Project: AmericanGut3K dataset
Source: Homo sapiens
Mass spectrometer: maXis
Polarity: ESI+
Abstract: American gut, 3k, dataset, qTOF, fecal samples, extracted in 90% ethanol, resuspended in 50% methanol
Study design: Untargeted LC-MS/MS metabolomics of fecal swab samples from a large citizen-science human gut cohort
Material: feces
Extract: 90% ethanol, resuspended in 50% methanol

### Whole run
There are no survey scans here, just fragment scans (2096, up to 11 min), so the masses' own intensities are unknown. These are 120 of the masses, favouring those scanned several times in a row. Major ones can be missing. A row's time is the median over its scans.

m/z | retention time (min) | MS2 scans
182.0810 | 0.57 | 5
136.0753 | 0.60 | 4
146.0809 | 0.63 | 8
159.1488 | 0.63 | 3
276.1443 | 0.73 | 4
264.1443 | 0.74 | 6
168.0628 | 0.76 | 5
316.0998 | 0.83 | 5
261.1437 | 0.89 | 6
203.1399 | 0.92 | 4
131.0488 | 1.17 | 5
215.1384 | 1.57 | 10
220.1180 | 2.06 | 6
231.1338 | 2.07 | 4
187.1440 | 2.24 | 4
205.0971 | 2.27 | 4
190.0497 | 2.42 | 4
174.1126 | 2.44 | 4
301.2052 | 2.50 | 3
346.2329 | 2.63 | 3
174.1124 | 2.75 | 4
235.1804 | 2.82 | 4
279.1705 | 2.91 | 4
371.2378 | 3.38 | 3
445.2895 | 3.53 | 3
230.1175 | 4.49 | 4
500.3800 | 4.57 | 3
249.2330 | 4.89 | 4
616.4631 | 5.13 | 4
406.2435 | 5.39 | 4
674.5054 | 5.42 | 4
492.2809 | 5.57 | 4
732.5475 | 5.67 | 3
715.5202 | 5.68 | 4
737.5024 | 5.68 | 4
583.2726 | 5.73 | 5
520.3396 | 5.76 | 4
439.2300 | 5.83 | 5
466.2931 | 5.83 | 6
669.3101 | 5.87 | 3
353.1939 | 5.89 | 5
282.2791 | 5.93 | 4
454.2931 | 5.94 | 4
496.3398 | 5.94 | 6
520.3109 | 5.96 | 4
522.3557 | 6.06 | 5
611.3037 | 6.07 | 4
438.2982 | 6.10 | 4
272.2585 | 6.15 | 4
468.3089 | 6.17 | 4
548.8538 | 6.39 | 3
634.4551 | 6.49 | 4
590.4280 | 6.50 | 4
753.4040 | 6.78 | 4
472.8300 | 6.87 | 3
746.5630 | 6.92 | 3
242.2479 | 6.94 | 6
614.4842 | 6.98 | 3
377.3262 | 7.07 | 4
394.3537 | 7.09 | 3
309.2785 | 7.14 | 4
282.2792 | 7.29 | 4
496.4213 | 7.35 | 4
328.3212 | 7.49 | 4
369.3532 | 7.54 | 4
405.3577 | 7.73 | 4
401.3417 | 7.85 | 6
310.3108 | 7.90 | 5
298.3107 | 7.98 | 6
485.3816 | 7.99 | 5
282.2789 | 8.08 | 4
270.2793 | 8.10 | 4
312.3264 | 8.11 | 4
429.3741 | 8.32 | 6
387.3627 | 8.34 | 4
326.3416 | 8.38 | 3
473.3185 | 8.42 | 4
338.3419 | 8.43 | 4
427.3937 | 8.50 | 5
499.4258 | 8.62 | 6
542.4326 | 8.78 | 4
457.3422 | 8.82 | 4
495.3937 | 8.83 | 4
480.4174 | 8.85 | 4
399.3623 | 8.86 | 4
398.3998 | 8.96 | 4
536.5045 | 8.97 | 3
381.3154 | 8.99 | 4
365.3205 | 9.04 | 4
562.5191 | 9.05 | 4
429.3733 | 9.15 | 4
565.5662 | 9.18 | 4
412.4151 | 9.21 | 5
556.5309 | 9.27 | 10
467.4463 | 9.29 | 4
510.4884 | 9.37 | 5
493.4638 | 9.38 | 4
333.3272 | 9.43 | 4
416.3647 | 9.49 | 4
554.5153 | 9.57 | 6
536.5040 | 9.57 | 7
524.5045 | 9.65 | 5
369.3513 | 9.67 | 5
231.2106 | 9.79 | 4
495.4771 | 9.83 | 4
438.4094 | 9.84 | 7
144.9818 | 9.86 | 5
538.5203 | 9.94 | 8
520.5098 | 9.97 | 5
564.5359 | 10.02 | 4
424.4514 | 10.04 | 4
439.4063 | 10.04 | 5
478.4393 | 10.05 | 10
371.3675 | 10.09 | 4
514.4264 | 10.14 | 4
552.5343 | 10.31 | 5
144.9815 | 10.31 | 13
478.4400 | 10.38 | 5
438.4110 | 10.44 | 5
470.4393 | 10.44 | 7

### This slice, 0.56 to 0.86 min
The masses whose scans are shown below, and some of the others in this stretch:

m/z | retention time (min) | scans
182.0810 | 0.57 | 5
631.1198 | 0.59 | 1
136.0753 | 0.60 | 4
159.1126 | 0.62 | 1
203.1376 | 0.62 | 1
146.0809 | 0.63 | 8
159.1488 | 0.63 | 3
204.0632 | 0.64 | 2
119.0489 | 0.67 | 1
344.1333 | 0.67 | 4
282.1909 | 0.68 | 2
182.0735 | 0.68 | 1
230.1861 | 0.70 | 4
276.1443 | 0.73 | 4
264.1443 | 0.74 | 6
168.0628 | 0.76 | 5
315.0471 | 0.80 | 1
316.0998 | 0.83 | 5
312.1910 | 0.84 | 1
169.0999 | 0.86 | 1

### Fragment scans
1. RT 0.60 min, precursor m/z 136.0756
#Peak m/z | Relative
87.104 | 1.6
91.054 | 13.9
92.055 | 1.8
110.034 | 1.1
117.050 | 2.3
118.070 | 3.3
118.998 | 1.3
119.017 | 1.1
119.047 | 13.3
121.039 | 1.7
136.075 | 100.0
The ion is C8H10NO+. This scan alone may not settle the call.

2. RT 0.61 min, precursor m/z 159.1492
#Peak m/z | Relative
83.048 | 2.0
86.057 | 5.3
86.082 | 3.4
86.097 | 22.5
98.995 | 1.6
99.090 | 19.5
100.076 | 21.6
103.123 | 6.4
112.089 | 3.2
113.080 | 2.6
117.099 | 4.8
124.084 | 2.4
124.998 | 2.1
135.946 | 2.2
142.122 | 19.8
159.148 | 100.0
The ion is C8H19N2O+. This scan alone may not settle the call.

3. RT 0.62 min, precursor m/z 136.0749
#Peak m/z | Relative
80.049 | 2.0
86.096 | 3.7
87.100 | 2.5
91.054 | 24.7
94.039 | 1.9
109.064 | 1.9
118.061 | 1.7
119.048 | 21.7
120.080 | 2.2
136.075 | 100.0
Losses from the precursor: NH3 to 119.048, CH3NO to 91.054. Small ions: 109.064 C7H9O+, 91.054 C7H7+, 86.096 C5H12N+. Often a marker: 91.054 (benzyl or tropylium), 86.096 (leucine or isoleucine immonium); isomers are possible.

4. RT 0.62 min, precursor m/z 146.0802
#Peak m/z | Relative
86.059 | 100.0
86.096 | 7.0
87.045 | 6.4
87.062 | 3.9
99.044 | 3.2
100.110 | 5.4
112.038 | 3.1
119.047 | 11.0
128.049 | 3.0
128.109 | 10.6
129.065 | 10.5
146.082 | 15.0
Losses from the precursor: C2H4O2 to 86.059. Small ions: 86.096 C5H12N+.

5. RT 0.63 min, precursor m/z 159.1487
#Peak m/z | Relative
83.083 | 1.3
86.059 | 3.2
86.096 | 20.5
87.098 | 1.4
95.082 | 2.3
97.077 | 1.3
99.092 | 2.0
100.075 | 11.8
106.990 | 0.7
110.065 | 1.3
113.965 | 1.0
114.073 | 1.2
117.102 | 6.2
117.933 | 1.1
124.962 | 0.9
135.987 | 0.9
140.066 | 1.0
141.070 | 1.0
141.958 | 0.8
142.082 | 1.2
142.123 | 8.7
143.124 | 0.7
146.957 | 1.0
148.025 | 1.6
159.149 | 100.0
C8H19N2O+; most likely C8H18N2O as [M+H]+. No structure assigned.
Structure candidates for C8H18N2O [M+H]+, most likely first:
- C3:0 Cadaverine, CCC(=O)NCCCCCN, p=0.36
- none of these, p=0.64
Peak assignments:
- 86.059 C4H8NO+ (C4H11N lost)
- 86.096 C5H12N+ (C3H7NO lost)
- 99.092 C5H11N2+ (C3H8O lost)
- 100.075 C5H10NO+ (C3H9N lost)
- 117.102 C5H13N2O+ (C3H6 lost)
- 142.123 C8H16NO+ (NH3 lost)
- 159.149 C8H19N2O+ precursor

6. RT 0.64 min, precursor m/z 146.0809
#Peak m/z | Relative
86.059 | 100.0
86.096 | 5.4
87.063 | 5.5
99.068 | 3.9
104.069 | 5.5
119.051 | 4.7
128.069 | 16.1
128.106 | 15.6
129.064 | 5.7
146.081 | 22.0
C6H12NO3+; most likely C6H11NO3 as [M+H]+. No structure assigned. This scan alone may not settle the call.
Peak assignments:
- 86.059 C4H8NO+ (C2H4O2 lost)
- 146.081 C6H12NO3+ precursor

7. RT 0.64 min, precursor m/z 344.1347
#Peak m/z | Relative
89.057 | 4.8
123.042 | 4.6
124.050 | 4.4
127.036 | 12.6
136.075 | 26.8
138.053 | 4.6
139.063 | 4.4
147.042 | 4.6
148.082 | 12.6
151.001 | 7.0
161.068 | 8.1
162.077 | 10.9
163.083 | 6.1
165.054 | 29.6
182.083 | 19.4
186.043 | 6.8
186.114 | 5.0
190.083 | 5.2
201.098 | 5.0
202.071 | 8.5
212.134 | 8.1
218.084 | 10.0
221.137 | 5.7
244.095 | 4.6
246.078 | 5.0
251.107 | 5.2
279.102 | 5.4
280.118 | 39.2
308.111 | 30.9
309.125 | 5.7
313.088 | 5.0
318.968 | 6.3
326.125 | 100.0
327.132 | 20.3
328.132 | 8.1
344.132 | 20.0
Best ion formula, uncertain: C15H22NO8+. This scan alone may not settle the call.

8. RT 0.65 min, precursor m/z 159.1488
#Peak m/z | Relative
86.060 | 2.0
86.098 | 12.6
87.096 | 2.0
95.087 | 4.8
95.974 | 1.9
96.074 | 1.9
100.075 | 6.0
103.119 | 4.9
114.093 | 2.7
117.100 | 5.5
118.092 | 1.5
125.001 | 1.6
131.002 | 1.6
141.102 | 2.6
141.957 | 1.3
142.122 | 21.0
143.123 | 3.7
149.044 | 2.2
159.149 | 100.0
Best ion formula, uncertain: C8H19N2O+.

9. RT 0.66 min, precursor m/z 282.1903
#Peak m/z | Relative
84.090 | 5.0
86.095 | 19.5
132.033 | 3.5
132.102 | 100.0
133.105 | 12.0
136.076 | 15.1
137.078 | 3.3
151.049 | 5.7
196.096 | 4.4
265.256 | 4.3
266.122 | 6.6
C12H28NO6+; most likely C12H27NO6 as [M+H]+. No structure assigned. This scan alone may not settle the call.
Structure candidates for C12H27NO6 [M+H]+, most likely first:
- OCCOCCOCCOCCN(CCO)CCO, p=0.13
- OCCOCCNCCOCCOCCOCCO, p=0.05
- none of these, p=0.82
Peak assignments:
- 86.095 C5H12N+
- 132.102 C6H14NO2+
- 136.076 C8H10NO+

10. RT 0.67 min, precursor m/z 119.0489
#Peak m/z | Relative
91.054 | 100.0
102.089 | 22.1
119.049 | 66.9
The ion is C8H7O+. Possibly formed in the source.
Peak assignments:
- 91.054 C7H7+ (CO lost)
- 119.049 C8H7O+ precursor

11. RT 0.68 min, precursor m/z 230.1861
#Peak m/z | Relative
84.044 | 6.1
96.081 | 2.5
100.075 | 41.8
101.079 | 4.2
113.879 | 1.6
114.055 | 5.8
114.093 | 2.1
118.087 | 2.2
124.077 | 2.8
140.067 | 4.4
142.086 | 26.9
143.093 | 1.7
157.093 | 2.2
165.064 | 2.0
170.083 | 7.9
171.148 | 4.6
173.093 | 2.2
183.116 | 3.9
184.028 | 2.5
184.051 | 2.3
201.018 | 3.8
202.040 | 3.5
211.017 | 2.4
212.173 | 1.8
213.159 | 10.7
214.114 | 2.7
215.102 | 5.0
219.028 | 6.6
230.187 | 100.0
Best ion formula, uncertain: C11H24N3O2+.
Peak assignments:
- 84.044 C4H6NO+
- 96.081 C6H10N+
- 100.075 C5H10NO+
- 114.055 C5H8NO2+
- 142.086 C7H12NO2+ (C4H12N2 lost)
- 171.148 C9H19N2O+ (C2H5NO lost)
- 213.159 C11H21N2O2+ (NH3 lost)
- 230.187 C11H24N3O2+ precursor

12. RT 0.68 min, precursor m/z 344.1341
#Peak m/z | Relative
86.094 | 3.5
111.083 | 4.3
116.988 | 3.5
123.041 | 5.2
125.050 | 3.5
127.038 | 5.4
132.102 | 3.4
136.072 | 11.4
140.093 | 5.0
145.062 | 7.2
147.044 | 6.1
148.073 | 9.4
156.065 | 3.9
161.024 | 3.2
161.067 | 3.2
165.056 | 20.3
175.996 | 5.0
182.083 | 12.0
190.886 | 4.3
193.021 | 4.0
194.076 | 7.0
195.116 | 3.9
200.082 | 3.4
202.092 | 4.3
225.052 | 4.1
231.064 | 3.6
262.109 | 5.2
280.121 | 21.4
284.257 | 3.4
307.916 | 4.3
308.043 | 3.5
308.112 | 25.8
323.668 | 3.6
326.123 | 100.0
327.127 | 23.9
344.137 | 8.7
C15H22NO8+; most likely C15H21NO8 as [M+H]+. No structure assigned. This scan alone may not settle the call.
Structure candidates for C15H21NO8 [M+H]+, most likely first:
- N-(1-deoxy-fructopyranos-1-yl)-tyrosine betaine, O=C(O)C(Cc1ccc(O)cc1)NCC1(O)OCC(O)C(O)C1O, p=0.23
- N-Fructosyl tyrosine, O=C(O)C(Cc1ccc(O)cc1)NCC1(O)OC(CO)C(O)C1O, p=0.15
- none of these, p=0.62
Peak assignments:
- 127.038 C6H7O3+
- 147.044 C9H7O2+
- 308.112 C15H18NO6+ (2 H2O lost)
- 326.123 C15H20NO7+ (H2O lost)
- 344.137 C15H22NO8+ precursor

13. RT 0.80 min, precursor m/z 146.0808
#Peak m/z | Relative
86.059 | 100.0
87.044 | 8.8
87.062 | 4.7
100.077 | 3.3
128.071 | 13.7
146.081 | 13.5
[M+H]+ of C6H11NO3, probably 4-acetamidobutanoate, CC(=O)NCCCC(=O)O.
Structure candidates for C6H11NO3 [M+H]+, most likely first:
- 4-acetamidobutanoate, CC(=O)NCCCC(=O)O, p=0.74
- none of these, p=0.26
Peak assignments:
- 86.059 C4H8NO+ from *CCNC(C)=O
- 87.044 C4H7O2+ from *CCCC(=O)O
- 128.071 C6H10NO2+ (H2O lost)
- 146.081 C6H12NO3+ precursor

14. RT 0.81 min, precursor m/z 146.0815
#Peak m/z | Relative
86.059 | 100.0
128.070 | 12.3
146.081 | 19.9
[M+H]+ of C6H11NO3, probably 4-acetamidobutanoate, CC(=O)NCCCC(=O)O.
Structure candidates for C6H11NO3 [M+H]+, most likely first:
- 4-acetamidobutanoate, CC(=O)NCCCC(=O)O, p=0.75
- none of these, p=0.25
Peak assignments:
- 86.059 C4H8NO+ from *CCNC(C)=O
- 128.070 C6H10NO2+ (H2O lost)
- 146.081 C6H12NO3+ precursor

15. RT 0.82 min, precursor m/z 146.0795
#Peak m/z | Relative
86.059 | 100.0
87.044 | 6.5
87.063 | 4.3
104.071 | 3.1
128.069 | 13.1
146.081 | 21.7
Losses from the precursor: H2O to 128.069. Small ions: 87.044 C4H7O2+, 86.059 C4H8NO+.

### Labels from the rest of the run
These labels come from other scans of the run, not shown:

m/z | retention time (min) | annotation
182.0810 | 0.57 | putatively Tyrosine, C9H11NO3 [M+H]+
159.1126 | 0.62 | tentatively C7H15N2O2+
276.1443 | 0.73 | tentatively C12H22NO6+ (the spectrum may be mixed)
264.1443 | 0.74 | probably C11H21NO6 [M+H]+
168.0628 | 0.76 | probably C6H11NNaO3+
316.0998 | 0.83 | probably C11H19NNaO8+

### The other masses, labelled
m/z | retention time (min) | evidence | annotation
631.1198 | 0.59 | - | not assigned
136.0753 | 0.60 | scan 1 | probably C8H10NO+
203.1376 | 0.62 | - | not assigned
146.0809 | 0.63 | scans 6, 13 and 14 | likely 4-acetamidobutanoate, C6H11NO3 [M+H]+
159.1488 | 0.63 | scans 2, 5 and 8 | probably C8H18N2O [M+H]+
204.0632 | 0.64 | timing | probably [M+Na]+ of the molecule that gives 182.0810 (putatively Tyrosine)
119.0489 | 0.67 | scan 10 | C8H7O+
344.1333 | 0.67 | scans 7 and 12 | probably C15H21NO8 [M+H]+
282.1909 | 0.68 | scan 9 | probably C12H27NO6 [M+H]+
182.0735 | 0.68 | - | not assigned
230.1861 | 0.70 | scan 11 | tentatively C11H24N3O2+
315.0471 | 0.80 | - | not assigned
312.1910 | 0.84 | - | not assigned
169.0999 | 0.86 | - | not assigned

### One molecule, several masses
- At 0.57 min, 2 masses probably come from one molecule, putatively Tyrosine (C9H11NO3): 182.0810 [M+H]+ and 204.0632 [M+Na]+.